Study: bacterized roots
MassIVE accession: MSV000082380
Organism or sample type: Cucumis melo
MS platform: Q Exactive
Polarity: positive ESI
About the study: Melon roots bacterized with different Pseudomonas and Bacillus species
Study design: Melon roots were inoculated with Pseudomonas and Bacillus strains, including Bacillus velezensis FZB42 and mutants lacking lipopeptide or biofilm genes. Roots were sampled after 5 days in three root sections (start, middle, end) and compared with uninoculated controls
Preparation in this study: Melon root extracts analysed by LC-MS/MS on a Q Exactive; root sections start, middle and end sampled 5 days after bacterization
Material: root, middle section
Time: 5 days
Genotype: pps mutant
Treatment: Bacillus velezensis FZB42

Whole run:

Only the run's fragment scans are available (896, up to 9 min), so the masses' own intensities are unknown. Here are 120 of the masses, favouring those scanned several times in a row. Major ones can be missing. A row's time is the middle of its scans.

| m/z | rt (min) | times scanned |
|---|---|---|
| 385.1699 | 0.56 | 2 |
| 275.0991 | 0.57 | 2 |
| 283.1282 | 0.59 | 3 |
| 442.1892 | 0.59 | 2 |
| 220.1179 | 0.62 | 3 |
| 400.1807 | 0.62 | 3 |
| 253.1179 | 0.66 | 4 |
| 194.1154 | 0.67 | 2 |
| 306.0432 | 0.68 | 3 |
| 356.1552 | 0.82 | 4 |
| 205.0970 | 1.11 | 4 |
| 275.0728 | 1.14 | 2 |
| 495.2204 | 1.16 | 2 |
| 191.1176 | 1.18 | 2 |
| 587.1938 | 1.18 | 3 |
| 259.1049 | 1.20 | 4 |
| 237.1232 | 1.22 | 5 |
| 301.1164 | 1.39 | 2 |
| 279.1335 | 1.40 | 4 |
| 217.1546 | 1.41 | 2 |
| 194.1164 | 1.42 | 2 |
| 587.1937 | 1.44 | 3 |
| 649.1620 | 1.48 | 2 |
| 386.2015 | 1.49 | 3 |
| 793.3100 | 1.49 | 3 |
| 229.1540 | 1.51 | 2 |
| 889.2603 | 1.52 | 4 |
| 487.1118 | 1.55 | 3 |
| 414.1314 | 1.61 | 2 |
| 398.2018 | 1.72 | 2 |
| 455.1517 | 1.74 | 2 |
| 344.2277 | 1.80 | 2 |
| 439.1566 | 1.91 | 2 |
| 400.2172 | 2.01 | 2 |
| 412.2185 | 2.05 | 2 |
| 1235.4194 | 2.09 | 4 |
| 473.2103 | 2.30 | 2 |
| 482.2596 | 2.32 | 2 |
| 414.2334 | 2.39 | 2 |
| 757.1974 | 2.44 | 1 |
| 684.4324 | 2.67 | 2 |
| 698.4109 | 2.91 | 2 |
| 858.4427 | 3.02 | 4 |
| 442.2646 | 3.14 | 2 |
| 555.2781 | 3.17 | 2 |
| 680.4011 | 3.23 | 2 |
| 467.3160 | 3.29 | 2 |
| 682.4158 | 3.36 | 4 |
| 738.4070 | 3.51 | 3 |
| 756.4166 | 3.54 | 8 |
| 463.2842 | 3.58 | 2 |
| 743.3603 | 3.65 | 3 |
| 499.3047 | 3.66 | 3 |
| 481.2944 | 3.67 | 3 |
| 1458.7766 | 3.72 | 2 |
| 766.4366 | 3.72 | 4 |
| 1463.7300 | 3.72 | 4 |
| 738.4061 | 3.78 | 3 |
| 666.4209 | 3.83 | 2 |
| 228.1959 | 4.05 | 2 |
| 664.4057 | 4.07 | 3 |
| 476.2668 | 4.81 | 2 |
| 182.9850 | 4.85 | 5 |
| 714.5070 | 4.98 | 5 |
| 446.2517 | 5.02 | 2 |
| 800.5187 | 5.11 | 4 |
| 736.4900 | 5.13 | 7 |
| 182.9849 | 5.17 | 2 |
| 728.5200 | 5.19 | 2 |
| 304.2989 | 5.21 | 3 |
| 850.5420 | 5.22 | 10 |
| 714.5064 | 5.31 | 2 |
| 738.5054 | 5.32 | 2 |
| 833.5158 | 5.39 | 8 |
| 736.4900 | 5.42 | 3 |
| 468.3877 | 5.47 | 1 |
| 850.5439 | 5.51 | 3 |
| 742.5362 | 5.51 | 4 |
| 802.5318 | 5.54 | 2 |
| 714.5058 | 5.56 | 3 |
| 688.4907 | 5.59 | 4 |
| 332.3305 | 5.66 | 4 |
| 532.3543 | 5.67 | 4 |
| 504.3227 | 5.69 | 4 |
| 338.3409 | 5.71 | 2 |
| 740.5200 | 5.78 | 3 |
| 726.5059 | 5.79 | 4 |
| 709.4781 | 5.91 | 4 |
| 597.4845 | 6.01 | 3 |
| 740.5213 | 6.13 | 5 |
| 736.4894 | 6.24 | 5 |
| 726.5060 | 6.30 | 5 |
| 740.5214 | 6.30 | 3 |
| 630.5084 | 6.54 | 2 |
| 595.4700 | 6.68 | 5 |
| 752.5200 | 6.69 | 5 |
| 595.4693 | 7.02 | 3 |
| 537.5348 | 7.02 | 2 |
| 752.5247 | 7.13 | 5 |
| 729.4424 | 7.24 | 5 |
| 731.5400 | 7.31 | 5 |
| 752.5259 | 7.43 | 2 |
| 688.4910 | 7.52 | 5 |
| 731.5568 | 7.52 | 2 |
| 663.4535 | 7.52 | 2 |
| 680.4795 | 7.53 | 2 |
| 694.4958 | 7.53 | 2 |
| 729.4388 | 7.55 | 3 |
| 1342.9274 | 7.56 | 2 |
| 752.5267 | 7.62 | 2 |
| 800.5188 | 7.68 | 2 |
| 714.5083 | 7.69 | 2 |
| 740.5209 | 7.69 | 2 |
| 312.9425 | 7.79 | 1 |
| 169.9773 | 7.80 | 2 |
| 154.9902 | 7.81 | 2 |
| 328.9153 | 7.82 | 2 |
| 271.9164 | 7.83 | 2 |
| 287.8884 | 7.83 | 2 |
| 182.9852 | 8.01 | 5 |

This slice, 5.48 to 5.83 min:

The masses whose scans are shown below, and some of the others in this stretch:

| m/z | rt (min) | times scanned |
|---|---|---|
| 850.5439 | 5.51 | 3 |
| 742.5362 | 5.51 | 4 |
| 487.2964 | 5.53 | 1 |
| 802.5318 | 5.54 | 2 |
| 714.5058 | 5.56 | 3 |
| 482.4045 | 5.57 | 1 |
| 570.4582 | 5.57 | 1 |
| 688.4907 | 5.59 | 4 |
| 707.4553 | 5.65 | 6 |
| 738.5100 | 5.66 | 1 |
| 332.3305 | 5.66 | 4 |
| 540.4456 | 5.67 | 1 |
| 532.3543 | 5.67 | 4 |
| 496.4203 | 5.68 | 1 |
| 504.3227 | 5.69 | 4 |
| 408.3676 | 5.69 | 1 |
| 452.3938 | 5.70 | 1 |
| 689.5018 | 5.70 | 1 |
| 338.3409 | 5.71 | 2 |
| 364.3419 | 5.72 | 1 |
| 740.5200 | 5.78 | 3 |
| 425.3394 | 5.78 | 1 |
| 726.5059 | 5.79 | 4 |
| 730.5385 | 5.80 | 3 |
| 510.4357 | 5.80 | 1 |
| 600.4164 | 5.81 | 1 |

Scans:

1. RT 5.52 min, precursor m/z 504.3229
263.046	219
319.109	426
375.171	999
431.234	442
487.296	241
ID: Tentatively CC(C)(C)c1cc2c(c(C(C)(C)C)c1)OP(=O)(O)Oc1c(cc(C(C)(C)C)cc1C(C)(C)C)C2 (C29H43O4P, [M+NH4]+). (p = 0.63).
Chance of each structure for C29H43O4P [M+NH4]+: CC(C)(C)c1cc2c(c(C(C)(C)C)c1)OP(=O)(O)Oc1c(cc(C(C)(C)C)cc1C(C)(C)C)C2, p=0.63; not listed, p=0.37
Peaks: 487.296 C29H44O4P+ (NH3 lost); 431.234 C25H36O4P+ (C4H11N lost); 375.171 C21H28O4P+; 319.109 C17H20O4P+; 263.046 C13H12O4P+

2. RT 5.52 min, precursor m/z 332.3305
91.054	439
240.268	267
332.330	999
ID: [M]+ of C23H42N; probably Benzyl-dimethyl-tetradecylammonium, CCCCCCCCCCCCCC[N+](C)(C)Cc1ccccc1 or a near isomer. (p = 0.71). Class: Benzene and substituted derivatives.
Peaks: 332.330 C23H42N+ (precursor); 240.268 C16H34N+ (C7H8 lost); 91.054 C7H7+

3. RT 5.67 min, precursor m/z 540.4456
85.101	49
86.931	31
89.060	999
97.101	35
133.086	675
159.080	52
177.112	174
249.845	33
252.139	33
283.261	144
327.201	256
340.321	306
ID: Tentatively CCCCCCCCCCCCCCOCCOCCOCCOCCOCCOCCOCCO or a related isomer (C28H58O8, [M+NH4]+). (p = 0.58). Class: Organooxygen compounds.
Peaks: 327.201 C14H31O8+; 283.261 C18H35O2+; 159.080 C11H11O+; 85.101 C6H13+

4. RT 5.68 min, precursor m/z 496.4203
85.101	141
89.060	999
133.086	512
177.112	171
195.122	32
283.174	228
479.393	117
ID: Tentatively 3,6,9,12,15,18-Hexaoxadotriacontan-1-ol, CCCCCCCCCCCCCCOCCOCCOCCOCCOCCOCCO or a related isomer (C26H54O7, [M+NH4]+). (p = 0.59). Class: Organooxygen compounds.
Peaks: 479.393 C26H55O7+ (NH3 lost); 283.174 C12H27O7+; 85.101 C6H13+

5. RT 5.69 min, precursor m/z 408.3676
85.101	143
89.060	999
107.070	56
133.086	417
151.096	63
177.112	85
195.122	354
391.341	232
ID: Tentatively 2-[2-[2-(2-tetradecoxyethoxy)ethoxy]ethoxy]ethanol, CCCCCCCCCCCCCCOCCOCCOCCOCCO or a related isomer (C22H46O5, [M+NH4]+). (p = 0.69). Class: Organooxygen compounds.
Peaks: 391.341 C22H47O5+ (NH3 lost); 195.122 C8H19O5+; 151.096 C6H15O4+; 107.070 C4H11O3+; 85.101 C6H13+

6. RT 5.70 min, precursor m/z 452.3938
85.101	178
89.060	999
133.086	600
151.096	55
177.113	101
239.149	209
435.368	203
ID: [M+NH4]+ of C24H50O6; probably CCCCCCCCCCCCCCOCCOCCOCCOCCOCCO or a near isomer. (p = 0.73). Class: Organooxygen compounds.
Peaks: 435.368 C24H51O6+ (NH3 lost); 239.149 C10H23O6+; 151.096 C6H15O4+; 85.101 C6H13+

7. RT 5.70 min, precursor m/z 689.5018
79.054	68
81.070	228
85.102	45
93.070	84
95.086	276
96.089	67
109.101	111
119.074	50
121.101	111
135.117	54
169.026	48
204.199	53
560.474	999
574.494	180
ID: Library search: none. No confident formula. By mass alone: 135.117 C10H15+, 121.101 C9H13+, 109.101 C8H13+, 95.086 C7H11+, 93.070 C7H9+, 81.070 C6H9+, 79.054 C6H7+.

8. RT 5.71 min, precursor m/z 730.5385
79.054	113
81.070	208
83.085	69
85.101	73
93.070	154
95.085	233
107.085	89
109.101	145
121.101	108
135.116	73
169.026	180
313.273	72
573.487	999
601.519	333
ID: Ion C40H77NO8P+, likely [M+NH4]+ of C40H73O8P; structure open. (p = 0.95). Class: Glycerophospholipids.
Chance of each structure for C40H73O8P [M+NH4]+: CCC=CCC=CCC=CCCCCCCCCCC(=O)OC(COC(=O)CCCCCCCCCCCCCCC)COP(=O)(O)OC, p=0.10; CCC=CCC=CCC=CCCCCCCCC(=O)OC(COC(=O)CCCCCCCCCCCCCCC)COP(=O)(O)OCCC (in silico), p=0.05; CCC=CCC=CCC=CCCCCCCCC(=O)OC(COC(=O)CCCCCCCCCCCCCCCCC)COP(=O)(O)OC, p=0.04; not listed, p=0.81
Peaks: 601.519 C39H69O4+; 573.487 C37H65O4+; 313.273 C19H37O3+; 169.026 C4H10O5P+; 135.116 C10H15+; 121.101 C9H13+; 109.101 C8H13+; 107.085 C8H11+; 95.085 C7H11+; 93.070 C7H9+; 85.101 C6H13+; 83.085 C6H11+; 81.070 C6H9+; 79.054 C6H7+

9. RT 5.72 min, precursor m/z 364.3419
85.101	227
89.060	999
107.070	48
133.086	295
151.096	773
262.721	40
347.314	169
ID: Tentatively 2-[2-(2-tetradecoxyethoxy)ethoxy]ethanol, CCCCCCCCCCCCCCOCCOCCOCCO or a related isomer (C20H42O4, [M+NH4]+). (p = 0.61).
Peaks: 347.314 C20H43O4+ (NH3 lost); 151.096 C6H15O4+; 107.070 C4H11O3+; 85.101 C6H13+

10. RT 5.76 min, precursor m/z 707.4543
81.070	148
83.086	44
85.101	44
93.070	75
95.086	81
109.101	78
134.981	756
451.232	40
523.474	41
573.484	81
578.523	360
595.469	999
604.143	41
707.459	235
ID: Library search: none. No confident formula. By mass alone: 109.101 C8H13+, 95.086 C7H11+, 93.070 C7H9+, 81.070 C6H9+.

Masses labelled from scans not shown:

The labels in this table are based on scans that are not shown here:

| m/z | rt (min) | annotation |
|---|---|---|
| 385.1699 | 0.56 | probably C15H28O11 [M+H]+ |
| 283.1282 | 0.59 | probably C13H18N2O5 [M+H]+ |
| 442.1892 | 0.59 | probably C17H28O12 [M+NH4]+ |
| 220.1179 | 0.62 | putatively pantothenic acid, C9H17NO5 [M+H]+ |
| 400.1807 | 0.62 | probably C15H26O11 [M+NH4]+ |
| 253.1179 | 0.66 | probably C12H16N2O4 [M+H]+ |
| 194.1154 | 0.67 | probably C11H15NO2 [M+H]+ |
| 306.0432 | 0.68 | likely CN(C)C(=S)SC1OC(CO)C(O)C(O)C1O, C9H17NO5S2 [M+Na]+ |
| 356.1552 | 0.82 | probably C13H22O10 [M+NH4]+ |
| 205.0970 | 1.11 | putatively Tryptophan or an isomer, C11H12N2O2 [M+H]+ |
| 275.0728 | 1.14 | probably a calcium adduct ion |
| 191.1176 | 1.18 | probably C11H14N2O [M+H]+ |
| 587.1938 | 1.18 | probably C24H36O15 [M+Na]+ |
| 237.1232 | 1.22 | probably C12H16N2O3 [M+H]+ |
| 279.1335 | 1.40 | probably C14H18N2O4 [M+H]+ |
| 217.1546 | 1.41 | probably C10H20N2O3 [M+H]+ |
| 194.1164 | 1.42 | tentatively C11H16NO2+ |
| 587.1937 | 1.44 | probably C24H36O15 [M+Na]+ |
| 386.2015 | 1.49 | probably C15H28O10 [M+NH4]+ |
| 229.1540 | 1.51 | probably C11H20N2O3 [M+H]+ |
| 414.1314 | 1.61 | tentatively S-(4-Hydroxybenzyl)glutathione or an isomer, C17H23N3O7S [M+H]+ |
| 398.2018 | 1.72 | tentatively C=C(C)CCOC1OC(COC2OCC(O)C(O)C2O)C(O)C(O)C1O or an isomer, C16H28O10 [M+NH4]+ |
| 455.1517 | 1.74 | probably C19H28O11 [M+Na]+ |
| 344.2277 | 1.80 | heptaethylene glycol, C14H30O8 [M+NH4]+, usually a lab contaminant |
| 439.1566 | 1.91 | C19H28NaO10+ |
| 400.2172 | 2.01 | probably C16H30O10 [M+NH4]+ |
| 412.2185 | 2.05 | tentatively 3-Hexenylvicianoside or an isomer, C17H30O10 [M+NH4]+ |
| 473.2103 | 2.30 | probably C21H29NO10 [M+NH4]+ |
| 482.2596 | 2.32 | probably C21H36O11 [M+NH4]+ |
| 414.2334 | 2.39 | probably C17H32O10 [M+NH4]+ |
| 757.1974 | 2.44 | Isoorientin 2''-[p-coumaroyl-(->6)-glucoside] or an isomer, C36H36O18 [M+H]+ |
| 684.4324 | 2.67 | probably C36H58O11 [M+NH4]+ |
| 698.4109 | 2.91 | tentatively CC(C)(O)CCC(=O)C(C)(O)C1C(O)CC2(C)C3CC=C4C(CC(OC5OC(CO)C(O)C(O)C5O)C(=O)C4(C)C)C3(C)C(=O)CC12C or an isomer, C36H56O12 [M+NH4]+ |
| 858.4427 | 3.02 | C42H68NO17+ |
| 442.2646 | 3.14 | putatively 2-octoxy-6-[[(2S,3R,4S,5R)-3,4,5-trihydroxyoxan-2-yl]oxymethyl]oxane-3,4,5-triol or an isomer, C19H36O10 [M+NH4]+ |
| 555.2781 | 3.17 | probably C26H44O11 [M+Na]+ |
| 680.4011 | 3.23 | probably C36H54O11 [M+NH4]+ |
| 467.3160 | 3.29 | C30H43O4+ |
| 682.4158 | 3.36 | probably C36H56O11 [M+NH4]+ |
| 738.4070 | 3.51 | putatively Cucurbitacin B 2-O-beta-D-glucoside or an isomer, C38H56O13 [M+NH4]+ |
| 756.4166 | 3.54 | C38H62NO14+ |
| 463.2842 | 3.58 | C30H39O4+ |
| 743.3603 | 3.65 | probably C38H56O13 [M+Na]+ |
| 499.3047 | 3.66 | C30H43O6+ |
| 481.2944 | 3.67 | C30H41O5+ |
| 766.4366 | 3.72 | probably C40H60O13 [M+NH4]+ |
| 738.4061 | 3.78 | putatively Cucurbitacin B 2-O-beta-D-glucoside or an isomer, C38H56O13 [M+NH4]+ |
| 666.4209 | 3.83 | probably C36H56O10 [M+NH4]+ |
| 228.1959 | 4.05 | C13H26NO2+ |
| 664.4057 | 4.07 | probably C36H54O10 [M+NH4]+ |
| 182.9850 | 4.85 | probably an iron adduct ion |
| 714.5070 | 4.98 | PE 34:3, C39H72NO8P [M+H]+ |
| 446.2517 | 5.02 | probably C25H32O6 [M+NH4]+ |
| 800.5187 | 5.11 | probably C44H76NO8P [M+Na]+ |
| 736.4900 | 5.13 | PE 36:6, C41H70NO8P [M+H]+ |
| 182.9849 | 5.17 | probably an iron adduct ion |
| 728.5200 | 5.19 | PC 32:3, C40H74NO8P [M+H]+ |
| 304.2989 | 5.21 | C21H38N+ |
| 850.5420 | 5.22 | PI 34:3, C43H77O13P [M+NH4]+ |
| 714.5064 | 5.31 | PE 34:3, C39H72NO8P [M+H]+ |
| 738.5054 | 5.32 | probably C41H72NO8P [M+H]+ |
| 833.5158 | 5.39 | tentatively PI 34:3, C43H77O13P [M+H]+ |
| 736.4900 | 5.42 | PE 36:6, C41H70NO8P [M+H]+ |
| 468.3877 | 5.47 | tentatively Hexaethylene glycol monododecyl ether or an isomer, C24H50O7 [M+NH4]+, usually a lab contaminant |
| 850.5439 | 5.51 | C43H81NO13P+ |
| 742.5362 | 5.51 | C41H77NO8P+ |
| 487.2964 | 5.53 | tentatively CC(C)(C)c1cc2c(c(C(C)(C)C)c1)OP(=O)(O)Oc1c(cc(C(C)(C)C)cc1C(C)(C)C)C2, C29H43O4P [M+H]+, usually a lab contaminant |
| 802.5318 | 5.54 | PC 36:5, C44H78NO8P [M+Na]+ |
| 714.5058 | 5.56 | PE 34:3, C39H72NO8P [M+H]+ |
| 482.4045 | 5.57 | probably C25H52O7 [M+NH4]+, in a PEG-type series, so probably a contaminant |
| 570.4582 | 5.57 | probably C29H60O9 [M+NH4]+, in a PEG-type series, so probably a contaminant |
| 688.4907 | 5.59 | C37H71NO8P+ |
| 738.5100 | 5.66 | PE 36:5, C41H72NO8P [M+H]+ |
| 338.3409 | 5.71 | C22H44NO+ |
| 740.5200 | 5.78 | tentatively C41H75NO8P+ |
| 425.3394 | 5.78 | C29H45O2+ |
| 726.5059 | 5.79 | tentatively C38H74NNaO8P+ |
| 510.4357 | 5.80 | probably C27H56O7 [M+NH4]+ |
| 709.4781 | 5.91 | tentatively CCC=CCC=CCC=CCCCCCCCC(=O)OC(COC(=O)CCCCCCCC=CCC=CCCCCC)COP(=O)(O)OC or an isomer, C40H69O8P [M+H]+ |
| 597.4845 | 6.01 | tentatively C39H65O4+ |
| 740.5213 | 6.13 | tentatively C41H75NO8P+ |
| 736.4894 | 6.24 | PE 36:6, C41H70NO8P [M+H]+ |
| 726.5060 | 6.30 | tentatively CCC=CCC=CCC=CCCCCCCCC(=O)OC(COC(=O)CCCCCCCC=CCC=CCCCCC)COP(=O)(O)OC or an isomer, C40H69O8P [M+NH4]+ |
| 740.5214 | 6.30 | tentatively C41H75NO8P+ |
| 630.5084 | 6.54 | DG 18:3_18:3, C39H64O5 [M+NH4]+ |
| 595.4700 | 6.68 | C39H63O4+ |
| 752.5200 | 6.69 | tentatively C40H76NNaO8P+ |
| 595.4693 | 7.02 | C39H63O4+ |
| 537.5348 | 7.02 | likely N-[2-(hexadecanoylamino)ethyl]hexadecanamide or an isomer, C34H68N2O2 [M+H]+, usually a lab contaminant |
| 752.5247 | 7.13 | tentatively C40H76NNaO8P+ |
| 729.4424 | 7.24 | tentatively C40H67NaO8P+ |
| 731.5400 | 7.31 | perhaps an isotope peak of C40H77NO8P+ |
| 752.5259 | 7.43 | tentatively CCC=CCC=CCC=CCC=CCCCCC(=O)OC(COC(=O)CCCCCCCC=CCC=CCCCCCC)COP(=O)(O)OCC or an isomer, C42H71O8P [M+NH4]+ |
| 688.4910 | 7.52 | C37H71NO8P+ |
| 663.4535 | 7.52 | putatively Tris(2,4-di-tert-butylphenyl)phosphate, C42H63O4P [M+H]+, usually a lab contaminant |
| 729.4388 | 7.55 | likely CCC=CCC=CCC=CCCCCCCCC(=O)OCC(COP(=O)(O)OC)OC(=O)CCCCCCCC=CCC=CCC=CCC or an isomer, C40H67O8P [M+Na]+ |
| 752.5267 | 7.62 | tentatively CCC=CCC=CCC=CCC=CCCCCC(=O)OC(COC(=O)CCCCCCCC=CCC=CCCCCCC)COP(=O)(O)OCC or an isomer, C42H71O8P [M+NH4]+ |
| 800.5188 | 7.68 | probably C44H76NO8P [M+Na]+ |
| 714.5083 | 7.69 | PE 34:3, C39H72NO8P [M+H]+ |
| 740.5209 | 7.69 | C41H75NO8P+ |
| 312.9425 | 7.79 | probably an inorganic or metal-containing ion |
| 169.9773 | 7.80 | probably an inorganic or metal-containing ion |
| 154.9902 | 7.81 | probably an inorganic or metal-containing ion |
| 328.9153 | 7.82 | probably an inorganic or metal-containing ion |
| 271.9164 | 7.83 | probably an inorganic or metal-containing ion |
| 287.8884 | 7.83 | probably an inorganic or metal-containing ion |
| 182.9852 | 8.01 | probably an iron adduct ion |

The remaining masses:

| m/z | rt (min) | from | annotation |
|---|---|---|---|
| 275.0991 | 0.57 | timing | probably [M+Na]+ of the molecule that gives 253.1179 (C12H16N2O4) |
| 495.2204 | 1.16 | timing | probably [2M+Na]+ of the molecule that gives 237.1232 (C12H16N2O3) |
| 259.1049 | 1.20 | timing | probably [M+Na]+ of the molecule that gives 237.1232 (C12H16N2O3) |
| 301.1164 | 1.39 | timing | probably [M+Na]+ of the molecule that gives 279.1335 (C14H18N2O4) |
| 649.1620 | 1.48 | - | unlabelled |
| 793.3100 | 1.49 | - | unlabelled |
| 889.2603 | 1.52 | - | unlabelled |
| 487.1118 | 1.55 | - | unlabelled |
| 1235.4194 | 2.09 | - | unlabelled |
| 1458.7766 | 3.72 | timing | probably [2M+NH4]+ of the molecule that gives 738.4061 (putatively Cucurbitacin B 2-O-beta-D-glucoside or an isomer) |
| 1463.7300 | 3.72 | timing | probably [2M+Na]+ of the molecule that gives 738.4061 (putatively Cucurbitacin B 2-O-beta-D-glucoside or an isomer) |
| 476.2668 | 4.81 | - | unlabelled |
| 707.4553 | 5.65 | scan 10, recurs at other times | unlabelled (perhaps background, or a peak's tail) |
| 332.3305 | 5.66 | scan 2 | likely Benzyl-dimethyl-tetradecylammonium or an isomer, C23H42N [M]+, usually a lab contaminant |
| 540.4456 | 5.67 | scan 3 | tentatively CCCCCCCCCCCCCCOCCOCCOCCOCCOCCOCCOCCO or an isomer, C28H58O8 [M+NH4]+, usually a lab contaminant |
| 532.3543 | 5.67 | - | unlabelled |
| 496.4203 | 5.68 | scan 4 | tentatively 3,6,9,12,15,18-Hexaoxadotriacontan-1-ol or an isomer, C26H54O7 [M+NH4]+, usually a lab contaminant |
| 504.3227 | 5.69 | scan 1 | tentatively CC(C)(C)c1cc2c(c(C(C)(C)C)c1)OP(=O)(O)Oc1c(cc(C(C)(C)C)cc1C(C)(C)C)C2, C29H43O4P [M+NH4]+, usually a lab contaminant |
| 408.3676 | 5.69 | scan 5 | tentatively 2-[2-[2-(2-tetradecoxyethoxy)ethoxy]ethoxy]ethanol or an isomer, C22H46O5 [M+NH4]+, usually a lab contaminant |
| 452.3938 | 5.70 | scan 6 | likely CCCCCCCCCCCCCCOCCOCCOCCOCCOCCO or an isomer, C24H50O6 [M+NH4]+, usually a lab contaminant |
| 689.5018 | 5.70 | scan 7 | unlabelled |
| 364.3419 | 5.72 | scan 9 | tentatively 2-[2-(2-tetradecoxyethoxy)ethoxy]ethanol or an isomer, C20H42O4 [M+NH4]+, usually a lab contaminant |
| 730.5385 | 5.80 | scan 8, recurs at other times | probably C40H73O8P [M+NH4]+ (perhaps background, or a peak's tail) |
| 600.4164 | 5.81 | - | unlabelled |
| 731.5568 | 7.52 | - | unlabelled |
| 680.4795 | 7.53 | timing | probably [M+NH4]+ of the molecule that gives 663.4535 (putatively Tris(2,4-di-tert-butylphenyl)phosphate), usually a lab contaminant |
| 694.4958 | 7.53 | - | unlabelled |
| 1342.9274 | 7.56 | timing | probably [2M+NH4]+ of the molecule that gives 663.4535 (putatively Tris(2,4-di-tert-butylphenyl)phosphate), usually a lab contaminant |

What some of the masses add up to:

- At 0.66 min, 2 masses probably come from one molecule, C12H16N2O4: 253.1179 [M+H]+ and 275.0991 [M+Na]+.
- At 1.22 min, 3 masses probably come from one molecule, C12H16N2O3: 237.1232 [M+H]+, 259.1049 [M+Na]+ and 495.2204 [2M+Na]+.
- At 1.40 min, 2 masses probably come from one molecule, C14H18N2O4: 279.1335 [M+H]+ and 301.1164 [M+Na]+.
- At 3.78 min, 3 masses probably come from one molecule, putatively Cucurbitacin B 2-O-beta-D-glucoside or an isomer (C38H56O13): 738.4061 [M+NH4]+, 1463.7300 [2M+Na]+ and 1458.7766 [2M+NH4]+.
- At 7.52 min, 3 masses probably come from one molecule, putatively Tris(2,4-di-tert-butylphenyl)phosphate (C42H63O4P), usually a lab contaminant: 663.4535 [M+H]+, 680.4795 [M+NH4]+ and 1342.9274 [2M+NH4]+.